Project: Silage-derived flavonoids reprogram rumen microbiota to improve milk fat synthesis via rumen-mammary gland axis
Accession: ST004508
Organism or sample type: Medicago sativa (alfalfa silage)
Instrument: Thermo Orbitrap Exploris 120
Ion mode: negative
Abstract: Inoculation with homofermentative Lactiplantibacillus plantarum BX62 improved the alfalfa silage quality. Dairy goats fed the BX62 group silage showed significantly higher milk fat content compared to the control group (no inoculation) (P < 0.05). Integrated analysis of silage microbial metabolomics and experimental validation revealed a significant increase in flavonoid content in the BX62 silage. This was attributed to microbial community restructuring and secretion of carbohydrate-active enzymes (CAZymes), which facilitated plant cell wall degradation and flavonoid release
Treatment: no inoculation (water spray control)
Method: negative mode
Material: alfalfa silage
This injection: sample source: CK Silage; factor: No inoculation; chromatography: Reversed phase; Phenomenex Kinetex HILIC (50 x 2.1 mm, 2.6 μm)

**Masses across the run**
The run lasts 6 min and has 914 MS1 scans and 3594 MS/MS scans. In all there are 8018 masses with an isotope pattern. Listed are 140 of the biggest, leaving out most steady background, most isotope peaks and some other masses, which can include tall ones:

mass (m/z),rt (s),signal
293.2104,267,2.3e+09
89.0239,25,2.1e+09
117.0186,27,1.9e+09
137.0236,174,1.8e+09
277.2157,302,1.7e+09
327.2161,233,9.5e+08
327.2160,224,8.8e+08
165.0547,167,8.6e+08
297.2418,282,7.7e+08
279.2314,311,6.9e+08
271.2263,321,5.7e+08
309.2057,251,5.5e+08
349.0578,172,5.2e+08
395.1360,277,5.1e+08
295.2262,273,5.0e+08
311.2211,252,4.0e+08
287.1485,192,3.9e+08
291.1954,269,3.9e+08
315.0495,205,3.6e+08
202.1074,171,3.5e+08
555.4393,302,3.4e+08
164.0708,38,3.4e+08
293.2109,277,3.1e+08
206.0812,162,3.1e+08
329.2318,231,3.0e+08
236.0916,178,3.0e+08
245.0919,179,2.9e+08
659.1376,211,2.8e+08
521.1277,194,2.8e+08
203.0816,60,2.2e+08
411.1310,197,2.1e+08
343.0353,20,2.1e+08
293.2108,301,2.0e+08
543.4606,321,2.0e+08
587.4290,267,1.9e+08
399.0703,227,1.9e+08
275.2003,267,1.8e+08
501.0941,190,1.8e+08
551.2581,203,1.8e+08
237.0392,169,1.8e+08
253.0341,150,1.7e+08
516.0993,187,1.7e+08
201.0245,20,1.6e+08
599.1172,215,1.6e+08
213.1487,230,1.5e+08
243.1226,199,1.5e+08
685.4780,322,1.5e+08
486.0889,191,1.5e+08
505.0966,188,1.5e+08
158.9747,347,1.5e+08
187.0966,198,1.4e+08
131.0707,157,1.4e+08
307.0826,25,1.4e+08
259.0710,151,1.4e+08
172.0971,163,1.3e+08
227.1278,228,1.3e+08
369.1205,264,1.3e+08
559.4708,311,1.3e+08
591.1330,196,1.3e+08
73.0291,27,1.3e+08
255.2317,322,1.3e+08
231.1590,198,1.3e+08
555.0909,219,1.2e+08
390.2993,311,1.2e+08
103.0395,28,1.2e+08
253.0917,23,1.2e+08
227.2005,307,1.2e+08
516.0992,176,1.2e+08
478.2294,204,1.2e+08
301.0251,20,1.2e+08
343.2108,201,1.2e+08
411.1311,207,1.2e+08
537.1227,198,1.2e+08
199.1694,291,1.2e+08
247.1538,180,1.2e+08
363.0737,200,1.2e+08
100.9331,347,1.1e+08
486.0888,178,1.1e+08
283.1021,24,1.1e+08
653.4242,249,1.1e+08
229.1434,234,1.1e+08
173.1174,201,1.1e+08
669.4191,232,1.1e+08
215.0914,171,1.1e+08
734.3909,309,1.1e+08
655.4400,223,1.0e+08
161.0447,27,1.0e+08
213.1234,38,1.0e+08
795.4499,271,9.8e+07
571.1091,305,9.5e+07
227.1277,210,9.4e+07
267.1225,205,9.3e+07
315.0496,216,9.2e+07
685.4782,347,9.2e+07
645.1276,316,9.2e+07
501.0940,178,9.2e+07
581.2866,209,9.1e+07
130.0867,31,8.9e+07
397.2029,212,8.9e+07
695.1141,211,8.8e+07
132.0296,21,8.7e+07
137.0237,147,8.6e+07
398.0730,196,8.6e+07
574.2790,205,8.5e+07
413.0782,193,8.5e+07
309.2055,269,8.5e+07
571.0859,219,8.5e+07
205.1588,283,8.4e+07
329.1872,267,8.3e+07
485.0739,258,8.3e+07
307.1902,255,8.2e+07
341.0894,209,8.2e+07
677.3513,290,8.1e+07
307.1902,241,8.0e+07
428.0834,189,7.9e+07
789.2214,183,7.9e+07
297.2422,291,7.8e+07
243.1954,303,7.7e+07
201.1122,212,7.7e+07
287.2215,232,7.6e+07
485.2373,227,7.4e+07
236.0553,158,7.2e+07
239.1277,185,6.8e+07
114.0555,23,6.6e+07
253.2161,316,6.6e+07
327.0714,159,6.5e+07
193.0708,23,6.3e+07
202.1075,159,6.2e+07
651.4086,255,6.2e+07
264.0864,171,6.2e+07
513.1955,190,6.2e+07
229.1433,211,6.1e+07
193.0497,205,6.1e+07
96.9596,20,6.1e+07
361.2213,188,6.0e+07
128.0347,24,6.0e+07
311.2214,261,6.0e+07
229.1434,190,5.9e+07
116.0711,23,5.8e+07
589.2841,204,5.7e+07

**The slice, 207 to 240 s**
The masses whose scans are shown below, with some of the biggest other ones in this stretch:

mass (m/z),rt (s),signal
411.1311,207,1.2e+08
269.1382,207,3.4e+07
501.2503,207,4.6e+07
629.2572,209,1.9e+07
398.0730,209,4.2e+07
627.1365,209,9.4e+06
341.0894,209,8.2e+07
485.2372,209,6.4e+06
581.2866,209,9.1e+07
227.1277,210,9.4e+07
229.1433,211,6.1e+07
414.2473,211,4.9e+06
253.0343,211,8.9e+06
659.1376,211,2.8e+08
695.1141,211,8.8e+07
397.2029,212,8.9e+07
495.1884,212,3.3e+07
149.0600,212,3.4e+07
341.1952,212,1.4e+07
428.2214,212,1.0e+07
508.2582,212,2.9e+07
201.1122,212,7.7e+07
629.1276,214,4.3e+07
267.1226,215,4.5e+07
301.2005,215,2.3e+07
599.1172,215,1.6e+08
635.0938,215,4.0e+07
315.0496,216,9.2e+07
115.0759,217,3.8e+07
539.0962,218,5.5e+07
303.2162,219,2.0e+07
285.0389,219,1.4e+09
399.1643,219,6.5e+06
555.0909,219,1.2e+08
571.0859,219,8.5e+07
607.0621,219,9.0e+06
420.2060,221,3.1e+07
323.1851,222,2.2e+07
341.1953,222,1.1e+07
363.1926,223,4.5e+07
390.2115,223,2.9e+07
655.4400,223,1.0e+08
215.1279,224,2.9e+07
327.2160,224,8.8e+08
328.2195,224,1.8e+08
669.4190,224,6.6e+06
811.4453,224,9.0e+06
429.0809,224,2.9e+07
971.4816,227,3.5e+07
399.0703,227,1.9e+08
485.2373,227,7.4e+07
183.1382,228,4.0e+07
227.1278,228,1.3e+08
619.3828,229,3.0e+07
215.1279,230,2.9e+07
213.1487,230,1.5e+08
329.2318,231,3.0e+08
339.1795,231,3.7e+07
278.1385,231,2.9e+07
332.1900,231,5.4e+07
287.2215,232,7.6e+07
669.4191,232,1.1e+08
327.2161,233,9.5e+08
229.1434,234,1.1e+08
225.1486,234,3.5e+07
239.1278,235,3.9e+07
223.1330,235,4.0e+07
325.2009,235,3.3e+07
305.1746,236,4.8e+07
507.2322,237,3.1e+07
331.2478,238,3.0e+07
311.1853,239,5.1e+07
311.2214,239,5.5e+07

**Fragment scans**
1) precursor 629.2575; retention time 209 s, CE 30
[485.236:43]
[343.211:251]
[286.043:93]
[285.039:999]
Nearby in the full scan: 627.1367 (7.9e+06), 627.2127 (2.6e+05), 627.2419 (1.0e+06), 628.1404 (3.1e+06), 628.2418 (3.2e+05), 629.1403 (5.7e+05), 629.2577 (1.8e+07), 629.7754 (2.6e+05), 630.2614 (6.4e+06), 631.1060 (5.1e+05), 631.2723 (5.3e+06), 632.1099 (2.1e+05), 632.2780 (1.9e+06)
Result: Tentative composition C33H41O12-.
Assigned peaks: 285.039 = C15H9O6-; 343.211 = C18H31O6-

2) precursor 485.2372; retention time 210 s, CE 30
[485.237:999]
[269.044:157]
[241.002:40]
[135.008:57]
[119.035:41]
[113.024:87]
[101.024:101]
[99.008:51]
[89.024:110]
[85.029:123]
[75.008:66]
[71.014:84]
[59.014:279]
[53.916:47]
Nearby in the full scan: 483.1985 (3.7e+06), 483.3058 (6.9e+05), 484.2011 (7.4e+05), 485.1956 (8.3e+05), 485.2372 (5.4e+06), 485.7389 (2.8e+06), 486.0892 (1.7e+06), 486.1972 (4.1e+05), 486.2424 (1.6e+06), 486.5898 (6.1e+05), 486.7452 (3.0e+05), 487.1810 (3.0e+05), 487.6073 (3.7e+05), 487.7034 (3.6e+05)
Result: Candidate ion formulas, none certain: C24H37O10- 0.84. The first would be C24H38O10 as [M-H]-. If C24H37O10-: fragment formulas: 119.035 C4H7O4-, 113.024 C5H5O3-, 101.024 C4H5O3-, 99.008 C4H3O3-, 89.024 C3H5O3-, 85.029 C4H5O2-, 75.008 C2H3O3-, 71.014 C3H3O2-, 59.014 C2H3O2-.

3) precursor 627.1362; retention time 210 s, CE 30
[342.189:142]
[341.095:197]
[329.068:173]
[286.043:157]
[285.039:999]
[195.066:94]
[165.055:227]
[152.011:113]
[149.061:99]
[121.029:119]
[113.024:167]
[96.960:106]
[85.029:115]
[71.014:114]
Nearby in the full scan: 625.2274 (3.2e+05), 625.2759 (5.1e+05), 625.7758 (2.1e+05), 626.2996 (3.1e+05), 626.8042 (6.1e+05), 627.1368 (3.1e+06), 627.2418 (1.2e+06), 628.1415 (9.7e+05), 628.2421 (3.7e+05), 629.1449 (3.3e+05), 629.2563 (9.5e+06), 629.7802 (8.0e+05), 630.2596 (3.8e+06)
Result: Low-mass fragments fit 113.024 C5H5O3-, 85.029 C4H5O2-, 71.014 C3H3O2-. Often a marker: 113.024 (hexuronic acid or hexose fragment); isomers are possible.

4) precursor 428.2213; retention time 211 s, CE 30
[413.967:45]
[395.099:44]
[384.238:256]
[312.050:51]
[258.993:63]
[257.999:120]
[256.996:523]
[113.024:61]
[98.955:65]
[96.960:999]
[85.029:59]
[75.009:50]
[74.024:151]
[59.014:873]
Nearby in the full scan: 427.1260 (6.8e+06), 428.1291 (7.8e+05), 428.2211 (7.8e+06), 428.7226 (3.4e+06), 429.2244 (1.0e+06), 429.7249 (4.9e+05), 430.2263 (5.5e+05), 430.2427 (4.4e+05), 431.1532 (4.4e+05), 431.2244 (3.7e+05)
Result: Reads as multiply charged ion. Another ion of the same compound would help confirm this.

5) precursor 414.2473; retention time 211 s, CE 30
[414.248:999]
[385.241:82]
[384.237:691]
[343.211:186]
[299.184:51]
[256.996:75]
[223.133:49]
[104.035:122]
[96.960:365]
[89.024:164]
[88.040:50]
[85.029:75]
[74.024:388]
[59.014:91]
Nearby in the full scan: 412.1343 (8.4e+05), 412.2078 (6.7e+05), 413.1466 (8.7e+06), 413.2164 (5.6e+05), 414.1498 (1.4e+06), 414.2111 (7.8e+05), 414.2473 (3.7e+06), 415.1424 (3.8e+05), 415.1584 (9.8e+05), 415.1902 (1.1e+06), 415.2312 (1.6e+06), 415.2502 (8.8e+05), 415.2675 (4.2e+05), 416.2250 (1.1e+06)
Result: Tentative composition C21H36NO7-.
Assigned peaks: 59.014 = C2H3O2-; 74.024 = C2H4NO2-; 85.029 = C4H5O2-; 88.040 = C3H6NO2-; 89.024 = C3H5O3-; 104.035 = C3H6NO3-; 223.133 = C13H19O3- (loss of C8H17NO4); 299.184 = C16H27O5- (loss of C5H9NO2); 343.211 = C18H31O6- (loss of C3H5NO); 384.237 = C20H34NO6- (loss of CH2O); 414.248 = C21H36NO7- precursor

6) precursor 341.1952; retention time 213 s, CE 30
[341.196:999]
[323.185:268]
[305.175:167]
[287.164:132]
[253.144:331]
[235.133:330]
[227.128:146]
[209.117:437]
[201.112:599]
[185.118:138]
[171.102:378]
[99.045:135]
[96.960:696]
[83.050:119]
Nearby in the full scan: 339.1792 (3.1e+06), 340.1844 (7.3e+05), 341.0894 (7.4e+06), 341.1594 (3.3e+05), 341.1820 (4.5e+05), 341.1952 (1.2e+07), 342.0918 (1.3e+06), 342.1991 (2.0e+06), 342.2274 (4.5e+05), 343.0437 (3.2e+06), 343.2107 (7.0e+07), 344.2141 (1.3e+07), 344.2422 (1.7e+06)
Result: Ion C18H29O6-, likely [M-H]- of C18H30O6; structure open.
Assigned peaks: 83.050 = C5H7O-; 99.045 = C5H7O2-; 171.102 = C9H15O3- (loss of C9H14O3); 185.118 = C10H17O3- (loss of C8H12O3); 201.112 = C10H17O4- (loss of C8H12O2); 209.117 = C12H17O3- (loss of C6H12O3); 227.128 = C12H19O4- (loss of C6H10O2); 235.133 = C14H19O3- (loss of C4H10O3); 253.144 = C14H21O4- (loss of C4H8O2); 287.164 = C18H23O3- (loss of 3 H2O); 305.175 = C18H25O4- (loss of 2 H2O); 323.185 = C18H27O5- (loss of H2O); 341.196 = C18H29O6- precursor

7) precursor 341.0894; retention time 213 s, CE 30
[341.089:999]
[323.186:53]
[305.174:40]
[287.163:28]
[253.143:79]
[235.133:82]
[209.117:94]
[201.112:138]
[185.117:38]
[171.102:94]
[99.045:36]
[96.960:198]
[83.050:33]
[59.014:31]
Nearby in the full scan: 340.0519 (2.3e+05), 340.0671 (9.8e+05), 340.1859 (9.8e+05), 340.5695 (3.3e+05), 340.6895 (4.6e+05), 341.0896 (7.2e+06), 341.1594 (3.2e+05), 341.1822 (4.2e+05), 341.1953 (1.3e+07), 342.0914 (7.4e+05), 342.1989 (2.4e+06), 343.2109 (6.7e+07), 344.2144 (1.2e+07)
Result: Ion C12H21O9S-, likely [M-H]- of C12H22O9S; structure open. A better scan would help confirm this. The spectrum may be mixed.
Assigned peaks: 59.014 = C2H3O2-; 83.050 = C5H7O-; 96.960 = HO4S-; 99.045 = C5H7O2-; 171.102 = C9H15O3- (loss of C3H6O6S); 185.117 = C10H17O3- (loss of C2H4O6S); 201.112 = C10H17O4- (loss of C2H4O5S); 341.089 = C12H21O9S- precursor

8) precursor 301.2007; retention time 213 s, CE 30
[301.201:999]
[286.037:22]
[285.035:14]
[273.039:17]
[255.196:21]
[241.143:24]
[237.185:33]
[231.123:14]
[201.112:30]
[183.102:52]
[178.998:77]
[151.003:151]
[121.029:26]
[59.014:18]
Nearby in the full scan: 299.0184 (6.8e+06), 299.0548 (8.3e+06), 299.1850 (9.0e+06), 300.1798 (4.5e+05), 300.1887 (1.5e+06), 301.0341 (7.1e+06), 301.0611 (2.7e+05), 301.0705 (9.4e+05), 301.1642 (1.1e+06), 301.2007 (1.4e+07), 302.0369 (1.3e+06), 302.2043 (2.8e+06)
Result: Tentative composition C16H29O5-.

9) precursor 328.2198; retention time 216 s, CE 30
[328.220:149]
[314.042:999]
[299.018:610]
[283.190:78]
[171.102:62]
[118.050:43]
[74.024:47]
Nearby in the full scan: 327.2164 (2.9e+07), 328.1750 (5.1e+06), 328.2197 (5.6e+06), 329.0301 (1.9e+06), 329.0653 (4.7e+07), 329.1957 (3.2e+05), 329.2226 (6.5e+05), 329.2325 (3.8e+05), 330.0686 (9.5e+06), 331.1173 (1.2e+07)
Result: Ion formula C18H31O5-; adduct and structure open. The selected precursor is its M+1 isotope peak.

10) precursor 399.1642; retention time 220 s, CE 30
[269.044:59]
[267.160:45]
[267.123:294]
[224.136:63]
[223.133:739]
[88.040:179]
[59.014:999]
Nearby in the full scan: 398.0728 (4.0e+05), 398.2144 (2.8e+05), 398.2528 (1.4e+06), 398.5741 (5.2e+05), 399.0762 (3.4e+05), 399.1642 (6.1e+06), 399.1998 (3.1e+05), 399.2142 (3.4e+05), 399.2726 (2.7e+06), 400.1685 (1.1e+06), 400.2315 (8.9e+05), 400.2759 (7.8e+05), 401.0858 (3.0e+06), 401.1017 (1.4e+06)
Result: Tentative composition C19H27O9-.
Assigned peaks: 59.014 = C2H3O2-; 223.133 = C13H19O3- (loss of C6H8O6); 267.123 = C14H19O5- (loss of C5H8O4); 267.160 = C15H23O4- (loss of C4H4O5)

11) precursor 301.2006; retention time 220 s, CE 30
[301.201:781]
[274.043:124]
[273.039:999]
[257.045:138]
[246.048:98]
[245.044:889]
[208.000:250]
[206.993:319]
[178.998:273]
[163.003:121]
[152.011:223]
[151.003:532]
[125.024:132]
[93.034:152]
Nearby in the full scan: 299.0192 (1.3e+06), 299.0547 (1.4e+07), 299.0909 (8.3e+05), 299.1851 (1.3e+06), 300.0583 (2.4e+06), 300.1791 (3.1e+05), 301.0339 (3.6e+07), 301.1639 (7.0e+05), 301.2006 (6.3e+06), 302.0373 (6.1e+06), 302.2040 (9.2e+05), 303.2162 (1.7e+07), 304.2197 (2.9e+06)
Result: Tentative composition C16H29O5-. A better scan would help confirm this. Some main peaks are unassigned, so the spectrum may be mixed. The spectrum may be mixed.

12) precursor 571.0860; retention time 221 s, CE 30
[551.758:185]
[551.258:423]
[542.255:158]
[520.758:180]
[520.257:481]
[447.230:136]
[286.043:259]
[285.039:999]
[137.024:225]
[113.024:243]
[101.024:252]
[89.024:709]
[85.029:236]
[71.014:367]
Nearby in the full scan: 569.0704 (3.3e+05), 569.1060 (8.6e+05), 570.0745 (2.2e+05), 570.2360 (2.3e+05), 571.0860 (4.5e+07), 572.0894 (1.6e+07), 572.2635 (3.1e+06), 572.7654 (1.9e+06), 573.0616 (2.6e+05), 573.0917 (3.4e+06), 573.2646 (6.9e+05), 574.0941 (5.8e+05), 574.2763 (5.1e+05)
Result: Tentative composition C30H19O12-.
Assigned peaks: 71.014 = C3H3O2-; 85.029 = C4H5O2-; 89.024 = C3H5O3-; 101.024 = C4H5O3-; 113.024 = C5H5O3-; 137.024 = C7H5O3-; 285.039 = C15H9O6-

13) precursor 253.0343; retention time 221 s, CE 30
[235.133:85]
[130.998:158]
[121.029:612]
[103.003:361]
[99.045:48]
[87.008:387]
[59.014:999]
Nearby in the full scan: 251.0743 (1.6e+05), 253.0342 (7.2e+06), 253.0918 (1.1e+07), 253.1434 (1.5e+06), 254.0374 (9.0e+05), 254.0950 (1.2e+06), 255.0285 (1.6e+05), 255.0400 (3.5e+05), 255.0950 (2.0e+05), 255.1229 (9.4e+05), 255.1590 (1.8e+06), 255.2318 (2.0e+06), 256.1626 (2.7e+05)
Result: [M-H]- of C11H10O7; best candidate, uncertain: Benzoyl meso-tartaric acid, O=C(OC(C(=O)O)C(O)C(=O)O)c1ccccc1. Likely class: Benzene and substituted derivatives. The spectrum may be mixed.
Structure candidates for C11H10O7 [M-H]-, most likely first: Benzoyl meso-tartaric acid, O=C(OC(C(=O)O)C(O)C(=O)O)c1ccccc1 (66%); 4-benzoyloxy-2,3-dihydroxy-4-oxobutanoic acid, O=C(OC(=O)C(O)C(O)C(=O)O)c1ccccc1 (8%); not listed (26%)
Assigned peaks: 59.014 = C2H3O2- (loss of C9H6O5); 87.008 = C3H3O3- (loss of C8H6O4); 103.003 = C3H3O4- (loss of C8H6O3); 121.029 = C7H5O2- (loss of C4H4O5); 130.998 = C4H3O5- (loss of C7H6O2)

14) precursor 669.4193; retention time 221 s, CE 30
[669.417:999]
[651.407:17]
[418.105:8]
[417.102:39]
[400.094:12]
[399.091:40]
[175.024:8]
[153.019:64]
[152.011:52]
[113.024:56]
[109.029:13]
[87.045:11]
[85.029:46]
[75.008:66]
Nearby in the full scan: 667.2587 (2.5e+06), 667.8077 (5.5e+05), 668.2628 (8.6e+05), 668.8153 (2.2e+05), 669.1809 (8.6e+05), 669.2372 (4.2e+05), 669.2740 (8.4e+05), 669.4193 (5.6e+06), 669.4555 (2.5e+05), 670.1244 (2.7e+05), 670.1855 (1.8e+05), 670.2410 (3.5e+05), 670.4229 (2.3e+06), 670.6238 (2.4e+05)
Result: Ion C36H61O11-, likely [M-H]- of C36H62O11; structure open. A better scan would help confirm this.
Assigned peaks: 75.008 = C2H3O3-; 85.029 = C4H5O2-; 87.045 = C4H7O2-; 109.029 = C6H5O2-; 113.024 = C5H5O3-; 152.011 = C7H4O4-•; 153.019 = C7H5O4-; 175.024 = C6H7O6-; 651.407 = C36H59O10- (loss of H2O); 669.417 = C36H61O11- precursor

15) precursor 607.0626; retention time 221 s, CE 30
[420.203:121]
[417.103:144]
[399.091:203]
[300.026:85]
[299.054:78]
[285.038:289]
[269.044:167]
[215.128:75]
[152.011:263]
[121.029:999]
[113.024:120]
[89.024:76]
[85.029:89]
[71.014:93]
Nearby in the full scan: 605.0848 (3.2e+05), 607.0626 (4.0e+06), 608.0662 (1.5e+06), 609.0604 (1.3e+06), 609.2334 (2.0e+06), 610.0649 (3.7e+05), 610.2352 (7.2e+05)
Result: Tentative composition C30H20ClO12-. Another ion of the same compound would help confirm this.
Assigned peaks: 71.014 = C3H3O2-; 85.029 = C4H5O2-; 89.024 = C3H5O3-; 113.024 = C5H5O3-; 121.029 = C7H5O2-; 152.011 = C7H4O4-•; 269.044 = C15H9O5-; 299.054 = C16H11O6-

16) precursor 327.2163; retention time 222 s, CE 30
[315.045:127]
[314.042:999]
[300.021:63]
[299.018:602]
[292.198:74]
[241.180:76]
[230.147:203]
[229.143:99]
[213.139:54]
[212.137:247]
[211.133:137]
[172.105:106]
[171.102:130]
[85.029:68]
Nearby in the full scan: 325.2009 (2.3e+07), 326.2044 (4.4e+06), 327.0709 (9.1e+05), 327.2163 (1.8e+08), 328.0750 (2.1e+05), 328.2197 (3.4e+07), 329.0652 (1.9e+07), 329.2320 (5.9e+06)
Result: Tentative composition C18H31O5-. Some main peaks are unassigned, so the spectrum may be mixed.

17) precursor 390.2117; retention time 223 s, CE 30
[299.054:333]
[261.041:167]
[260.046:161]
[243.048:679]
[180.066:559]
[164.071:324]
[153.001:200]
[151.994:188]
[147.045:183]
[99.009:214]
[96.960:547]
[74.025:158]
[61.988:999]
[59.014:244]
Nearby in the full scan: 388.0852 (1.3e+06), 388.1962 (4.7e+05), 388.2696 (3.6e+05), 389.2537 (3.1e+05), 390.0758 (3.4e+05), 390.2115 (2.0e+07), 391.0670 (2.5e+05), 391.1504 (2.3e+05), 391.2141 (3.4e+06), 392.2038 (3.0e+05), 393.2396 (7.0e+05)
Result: Appears at about the same time as scan 16, and together they fit one molecule, C18H32O5, as [M-H]- there and [M+NO3]- here. Without that clue: Low-mass fragments fit 99.009 C4H3O3-, 74.025 C2H4NO2-, 59.014 C2H3O2-. Often a marker: 74.025 (glycinate); isomers are possible.

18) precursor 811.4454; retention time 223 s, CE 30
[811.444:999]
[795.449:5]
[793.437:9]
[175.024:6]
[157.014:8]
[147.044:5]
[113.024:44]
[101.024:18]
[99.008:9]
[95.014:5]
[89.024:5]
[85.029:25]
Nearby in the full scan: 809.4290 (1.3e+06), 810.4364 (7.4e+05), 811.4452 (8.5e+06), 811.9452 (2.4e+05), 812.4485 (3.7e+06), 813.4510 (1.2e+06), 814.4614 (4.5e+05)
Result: Ion C42H67O15-, likely [M-H]- of C42H68O15; structure open.
Assigned peaks: 85.029 = C4H5O2-; 89.024 = C3H5O3-; 95.014 = C5H3O2-; 99.008 = C4H3O3-; 101.024 = C4H5O3-; 113.024 = C5H5O3-; 147.044 = C9H7O2-; 157.014 = C6H5O5-; 175.024 = C6H7O6-; 793.437 = C42H65O14- (loss of H2O); 811.444 = C42H67O15- precursor

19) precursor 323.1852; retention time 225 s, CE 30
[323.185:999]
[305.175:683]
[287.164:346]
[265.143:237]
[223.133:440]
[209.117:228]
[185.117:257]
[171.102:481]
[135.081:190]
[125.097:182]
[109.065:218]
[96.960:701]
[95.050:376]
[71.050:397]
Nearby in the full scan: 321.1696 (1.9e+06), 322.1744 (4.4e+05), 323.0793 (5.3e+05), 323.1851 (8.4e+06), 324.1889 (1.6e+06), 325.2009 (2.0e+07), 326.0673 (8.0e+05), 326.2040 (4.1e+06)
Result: Ion formula C18H27O5-; adduct and structure open.
Assigned peaks: 71.050 = C4H7O-; 95.050 = C6H7O-; 109.065 = C7H9O-; 125.097 = C8H13O- (loss of C10H14O4); 135.081 = C9H11O- (loss of C9H16O4); 171.102 = C9H15O3- (loss of C9H12O2); 185.117 = C10H17O3- (loss of C8H10O2); 209.117 = C12H17O3- (loss of C6H10O2); 223.133 = C13H19O3- (loss of C5H8O2); 265.143 = C15H21O4- (loss of C3H6O); 287.164 = C18H23O3- (loss of 2 H2O); 305.175 = C18H25O4- (loss of H2O); 323.185 = C18H27O5- precursor

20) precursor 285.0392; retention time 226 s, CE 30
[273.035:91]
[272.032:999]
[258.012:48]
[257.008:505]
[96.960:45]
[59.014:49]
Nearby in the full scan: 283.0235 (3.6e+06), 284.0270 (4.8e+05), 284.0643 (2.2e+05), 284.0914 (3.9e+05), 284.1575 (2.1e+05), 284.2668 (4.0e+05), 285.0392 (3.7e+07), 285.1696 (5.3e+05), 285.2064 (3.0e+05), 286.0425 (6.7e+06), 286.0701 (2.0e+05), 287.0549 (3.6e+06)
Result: Ion formula C15H9O6-; adduct and structure open.
Assigned peaks: 272.032 = C14H8O6-•

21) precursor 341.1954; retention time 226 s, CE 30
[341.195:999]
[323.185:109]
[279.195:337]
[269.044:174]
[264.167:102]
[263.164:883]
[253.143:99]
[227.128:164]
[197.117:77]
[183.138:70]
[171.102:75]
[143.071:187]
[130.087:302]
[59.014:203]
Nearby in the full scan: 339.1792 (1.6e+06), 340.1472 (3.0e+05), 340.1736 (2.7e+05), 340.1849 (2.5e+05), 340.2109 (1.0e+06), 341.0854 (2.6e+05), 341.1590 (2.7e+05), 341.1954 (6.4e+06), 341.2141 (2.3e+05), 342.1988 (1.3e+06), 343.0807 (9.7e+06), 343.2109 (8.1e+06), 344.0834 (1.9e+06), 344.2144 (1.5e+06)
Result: Ion C18H29O6-, likely [M-H]- of C18H30O6; structure open.
Assigned peaks: 59.014 = C2H3O2-; 143.071 = C7H11O3- (loss of C11H18O3); 171.102 = C9H15O3- (loss of C9H14O3); 183.138 = C11H19O2- (loss of C7H10O4); 197.117 = C11H17O3- (loss of C7H12O3); 227.128 = C12H19O4- (loss of C6H10O2); 253.143 = C14H21O4- (loss of C4H8O2); 263.164 = C16H23O3- (loss of C2H6O3); 279.195 = C17H27O3- (loss of CH2O3); 323.185 = C18H27O5- (loss of H2O); 341.195 = C18H29O6- precursor

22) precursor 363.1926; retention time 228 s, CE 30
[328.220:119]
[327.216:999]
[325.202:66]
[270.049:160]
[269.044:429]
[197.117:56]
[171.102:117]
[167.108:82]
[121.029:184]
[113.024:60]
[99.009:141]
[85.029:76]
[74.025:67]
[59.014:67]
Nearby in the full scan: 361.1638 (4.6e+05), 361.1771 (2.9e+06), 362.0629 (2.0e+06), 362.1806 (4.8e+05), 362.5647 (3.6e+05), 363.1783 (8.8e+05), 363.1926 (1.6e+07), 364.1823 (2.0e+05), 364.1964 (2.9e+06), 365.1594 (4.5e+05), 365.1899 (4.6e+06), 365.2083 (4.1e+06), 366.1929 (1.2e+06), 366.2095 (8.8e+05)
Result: Comes out with scan 16, and together they fit one molecule, C18H32O5, as [M-H]- there and [M+Cl]- here. Tentatively the lipid FA 18:2;O3 (C18H32O5, [M+Cl]-). Another ion of the same compound would help confirm this.
Assigned peaks: 59.014 = C2H3O2-; 85.029 = C4H5O2-; 99.009 = C4H3O3-; 113.024 = C5H5O3-; 121.029 = C7H5O2-; 167.108 = C10H15O2- (loss of C8H17ClO3); 171.102 = C9H15O3- (loss of C9H17ClO2); 197.117 = C11H17O3- (loss of C7H15ClO2); 327.216 = C18H31O5- (loss of HCl)

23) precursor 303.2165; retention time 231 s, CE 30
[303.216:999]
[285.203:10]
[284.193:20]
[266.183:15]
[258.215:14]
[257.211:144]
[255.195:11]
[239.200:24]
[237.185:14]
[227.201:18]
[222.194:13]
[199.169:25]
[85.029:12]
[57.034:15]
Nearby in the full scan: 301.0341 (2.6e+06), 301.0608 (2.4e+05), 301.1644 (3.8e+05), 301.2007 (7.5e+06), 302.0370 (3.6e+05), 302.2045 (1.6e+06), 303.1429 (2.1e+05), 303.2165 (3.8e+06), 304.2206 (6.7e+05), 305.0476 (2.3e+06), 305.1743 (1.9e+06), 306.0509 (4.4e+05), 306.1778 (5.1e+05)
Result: Ion formula C16H31O5-; adduct and structure open. Likely class: Fatty Acyls.
Assigned peaks: 57.034 = C3H5O-; 85.029 = C4H5O2-; 199.169 = C12H23O2- (loss of C4H8O3); 227.201 = C14H27O2- (loss of C2H4O3); 237.185 = C15H25O2-; 239.200 = C15H27O2- (loss of CH2O2 + H2O); 255.195 = C15H27O3- (loss of CH4O2); 257.211 = C15H29O3- (loss of CH2O2); 303.216 = C16H31O5- precursor

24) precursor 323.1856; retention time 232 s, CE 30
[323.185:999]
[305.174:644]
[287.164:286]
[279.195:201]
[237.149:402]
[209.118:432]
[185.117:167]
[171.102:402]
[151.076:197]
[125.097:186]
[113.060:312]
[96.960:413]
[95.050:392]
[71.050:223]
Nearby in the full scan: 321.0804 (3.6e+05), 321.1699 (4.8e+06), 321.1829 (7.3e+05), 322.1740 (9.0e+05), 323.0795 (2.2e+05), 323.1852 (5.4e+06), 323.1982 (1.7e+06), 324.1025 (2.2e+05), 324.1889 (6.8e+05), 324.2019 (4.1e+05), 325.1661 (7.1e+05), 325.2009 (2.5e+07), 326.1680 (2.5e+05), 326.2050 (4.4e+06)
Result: Elutes with scan 21, which has this ion among its fragments, so it may be a piece broken off in the ion source. From this scan alone: Ion formula C18H27O5-; adduct and structure open.
Assigned peaks: 71.050 = C4H7O-; 95.050 = C6H7O-; 113.060 = C6H9O2-; 125.097 = C8H13O- (loss of C10H14O4); 151.076 = C9H11O2- (loss of C9H16O3); 171.102 = C9H15O3- (loss of C9H12O2); 185.117 = C10H17O3- (loss of C8H10O2); 209.118 = C12H17O3- (loss of C6H10O2); 237.149 = C14H21O3- (loss of C4H6O2); 279.195 = C17H27O3- (loss of CO2); 287.164 = C18H23O3- (loss of 2 H2O); 305.174 = C18H25O4- (loss of H2O); 323.185 = C18H27O5- precursor

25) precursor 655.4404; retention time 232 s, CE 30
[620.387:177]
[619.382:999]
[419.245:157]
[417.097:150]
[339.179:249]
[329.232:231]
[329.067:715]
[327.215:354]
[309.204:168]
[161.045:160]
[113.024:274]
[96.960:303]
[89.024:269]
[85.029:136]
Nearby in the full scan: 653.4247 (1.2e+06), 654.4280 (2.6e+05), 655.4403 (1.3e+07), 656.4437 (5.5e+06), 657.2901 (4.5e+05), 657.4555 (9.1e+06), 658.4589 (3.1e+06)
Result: Comes out with scan 22, and the two masses fit one molecule, C18H32O5, as [M+Cl]- there and [2M-H]- here. The ion is then C36H63O10-.

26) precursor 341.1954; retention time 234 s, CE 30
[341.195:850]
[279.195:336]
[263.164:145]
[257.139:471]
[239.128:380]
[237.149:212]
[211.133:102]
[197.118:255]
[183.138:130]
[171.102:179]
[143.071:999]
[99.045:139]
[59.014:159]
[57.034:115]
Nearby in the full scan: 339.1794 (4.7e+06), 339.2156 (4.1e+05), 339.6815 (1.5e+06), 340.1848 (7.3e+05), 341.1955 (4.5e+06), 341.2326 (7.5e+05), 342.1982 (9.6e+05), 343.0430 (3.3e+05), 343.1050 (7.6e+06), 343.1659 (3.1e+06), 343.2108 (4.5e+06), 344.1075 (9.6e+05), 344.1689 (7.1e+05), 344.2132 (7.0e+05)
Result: Ion C18H29O6-, likely [M-H]- of C18H30O6; structure open.
Assigned peaks: 57.034 = C3H5O-; 59.014 = C2H3O2-; 99.045 = C5H7O2-; 143.071 = C7H11O3- (loss of C11H18O3); 171.102 = C9H15O3- (loss of C9H14O3); 183.138 = C11H19O2- (loss of C7H10O4); 197.118 = C11H17O3- (loss of C7H12O3); 211.133 = C12H19O3- (loss of C6H10O3); 237.149 = C14H21O3- (loss of C4H8O3); 239.128 = C13H19O4- (loss of C5H10O2); 257.139 = C13H21O5- (loss of C5H8O); 263.164 = C16H23O3- (loss of C2H6O3); 279.195 = C17H27O3- (loss of CH2O3); 341.195 = C18H29O6- precursor

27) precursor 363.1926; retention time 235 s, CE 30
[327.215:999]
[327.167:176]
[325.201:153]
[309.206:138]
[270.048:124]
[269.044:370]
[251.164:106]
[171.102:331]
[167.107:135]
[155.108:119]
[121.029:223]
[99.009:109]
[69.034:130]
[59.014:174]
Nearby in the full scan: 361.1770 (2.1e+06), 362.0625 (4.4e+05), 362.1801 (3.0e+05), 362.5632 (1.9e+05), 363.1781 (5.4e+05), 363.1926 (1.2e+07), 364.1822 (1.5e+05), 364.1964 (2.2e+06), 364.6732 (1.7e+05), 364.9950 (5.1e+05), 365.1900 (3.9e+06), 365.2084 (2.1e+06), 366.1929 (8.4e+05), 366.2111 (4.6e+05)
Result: This mass peaks at the same time as that of scan 16, and the two masses fit one molecule, C18H32O5, as [M-H]- there and [M+Cl]- here. Tentatively the lipid FA 18:2;O3 (C18H32O5, [M+Cl]-). Another ion of the same compound would help confirm this.
Assigned peaks: 59.014 = C2H3O2-; 69.034 = C4H5O-; 99.009 = C4H3O3-; 121.029 = C7H5O2-; 155.108 = C9H15O2-; 167.107 = C10H15O2- (loss of C8H17ClO3); 171.102 = C9H15O3- (loss of C9H17ClO2); 251.164 = C15H23O3-; 309.206 = C18H29O4-; 327.215 = C18H31O5- (loss of HCl)

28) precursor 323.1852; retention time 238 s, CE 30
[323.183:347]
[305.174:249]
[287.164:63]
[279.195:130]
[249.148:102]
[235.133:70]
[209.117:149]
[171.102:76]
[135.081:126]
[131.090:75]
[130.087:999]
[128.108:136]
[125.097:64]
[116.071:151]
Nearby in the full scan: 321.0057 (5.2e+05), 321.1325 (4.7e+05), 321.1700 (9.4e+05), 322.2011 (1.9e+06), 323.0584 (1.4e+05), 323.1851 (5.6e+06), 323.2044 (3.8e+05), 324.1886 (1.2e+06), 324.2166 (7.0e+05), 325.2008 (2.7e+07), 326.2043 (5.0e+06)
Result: Comes out with scan 21, whose fragments include this mass, so it may be a piece broken off in the ion source. From this scan alone: Ion formula C18H27O5-; adduct and structure open. A better scan would help confirm this.

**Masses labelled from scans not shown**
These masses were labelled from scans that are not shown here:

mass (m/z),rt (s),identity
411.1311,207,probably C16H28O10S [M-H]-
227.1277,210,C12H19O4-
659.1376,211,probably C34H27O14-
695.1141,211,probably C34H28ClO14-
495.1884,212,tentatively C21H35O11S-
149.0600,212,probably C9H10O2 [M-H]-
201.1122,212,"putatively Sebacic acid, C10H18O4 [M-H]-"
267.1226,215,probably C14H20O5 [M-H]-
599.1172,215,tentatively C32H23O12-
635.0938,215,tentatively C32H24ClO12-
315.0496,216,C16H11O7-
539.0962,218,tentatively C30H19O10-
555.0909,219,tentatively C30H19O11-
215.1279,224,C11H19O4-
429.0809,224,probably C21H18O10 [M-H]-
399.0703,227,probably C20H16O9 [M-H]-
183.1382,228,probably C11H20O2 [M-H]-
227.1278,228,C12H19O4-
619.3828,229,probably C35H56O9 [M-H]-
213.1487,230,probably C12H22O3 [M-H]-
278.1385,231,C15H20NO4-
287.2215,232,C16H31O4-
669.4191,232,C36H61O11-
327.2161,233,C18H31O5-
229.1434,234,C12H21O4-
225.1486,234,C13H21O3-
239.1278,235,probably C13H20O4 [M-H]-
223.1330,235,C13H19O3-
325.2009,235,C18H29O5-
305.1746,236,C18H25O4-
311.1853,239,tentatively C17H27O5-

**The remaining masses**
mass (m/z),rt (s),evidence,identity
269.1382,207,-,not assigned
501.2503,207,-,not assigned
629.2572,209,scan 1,tentatively C33H41O12-
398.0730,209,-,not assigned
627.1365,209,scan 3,not assigned
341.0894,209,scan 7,probably C12H22O9S [M-H]- (the spectrum may be mixed)
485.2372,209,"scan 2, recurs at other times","not assigned (perhaps background, or a peak's tail)"
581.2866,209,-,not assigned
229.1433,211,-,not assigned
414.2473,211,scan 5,tentatively C21H36NO7-
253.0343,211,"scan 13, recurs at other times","tentatively Benzoyl meso-tartaric acid, C11H10O7 [M-H]- (the spectrum may be mixed) (perhaps background, or a peak's tail)"
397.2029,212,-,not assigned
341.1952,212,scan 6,probably C18H30O6 [M-H]-
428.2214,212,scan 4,probably a multiply charged ion
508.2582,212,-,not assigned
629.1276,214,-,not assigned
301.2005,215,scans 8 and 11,tentatively C16H29O5-
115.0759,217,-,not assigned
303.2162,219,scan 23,C16H31O5-
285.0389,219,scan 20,C15H9O6-
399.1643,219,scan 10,tentatively C19H27O9-
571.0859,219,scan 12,tentatively C30H19O12-
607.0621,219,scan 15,tentatively C30H20ClO12-
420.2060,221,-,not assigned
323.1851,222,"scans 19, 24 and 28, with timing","C18H27O5-, probably an in-source fragment of the molecule that gives 341.1953 (C18H30O6)"
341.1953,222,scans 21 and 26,probably C18H30O6 [M-H]-
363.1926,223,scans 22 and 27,"tentatively FA 18:2;O3, C18H32O5 [M+Cl]-"
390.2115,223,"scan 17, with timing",probably [M+NO3]- of the molecule that gives 363.1926 (tentatively FA 18:2;O3)
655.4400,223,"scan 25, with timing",probably [2M-H]- of the molecule that gives 363.1926 (tentatively FA 18:2;O3)
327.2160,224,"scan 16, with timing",probably [M-H]- of the molecule that gives 363.1926 (tentatively FA 18:2;O3)
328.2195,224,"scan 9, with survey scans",probably an isotope peak of 327.2160
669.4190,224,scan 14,probably C36H62O11 [M-H]-
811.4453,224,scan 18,probably C42H68O15 [M-H]-
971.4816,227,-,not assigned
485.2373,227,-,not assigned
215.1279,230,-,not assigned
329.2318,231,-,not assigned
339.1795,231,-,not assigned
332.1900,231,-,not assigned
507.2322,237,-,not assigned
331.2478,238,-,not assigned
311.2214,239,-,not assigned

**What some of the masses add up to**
- At 222 s, 2 masses probably come from one molecule, C18H30O6: 341.1953 [M-H]- and 323.1851 fragment.
- At 223 s, 4 masses probably come from one molecule, tentatively FA 18:2;O3 (C18H32O5): 363.1926 [M+Cl]-, 327.2160 [M-H]-, 390.2115 [M+NO3]- and 655.4400 [2M-H]-.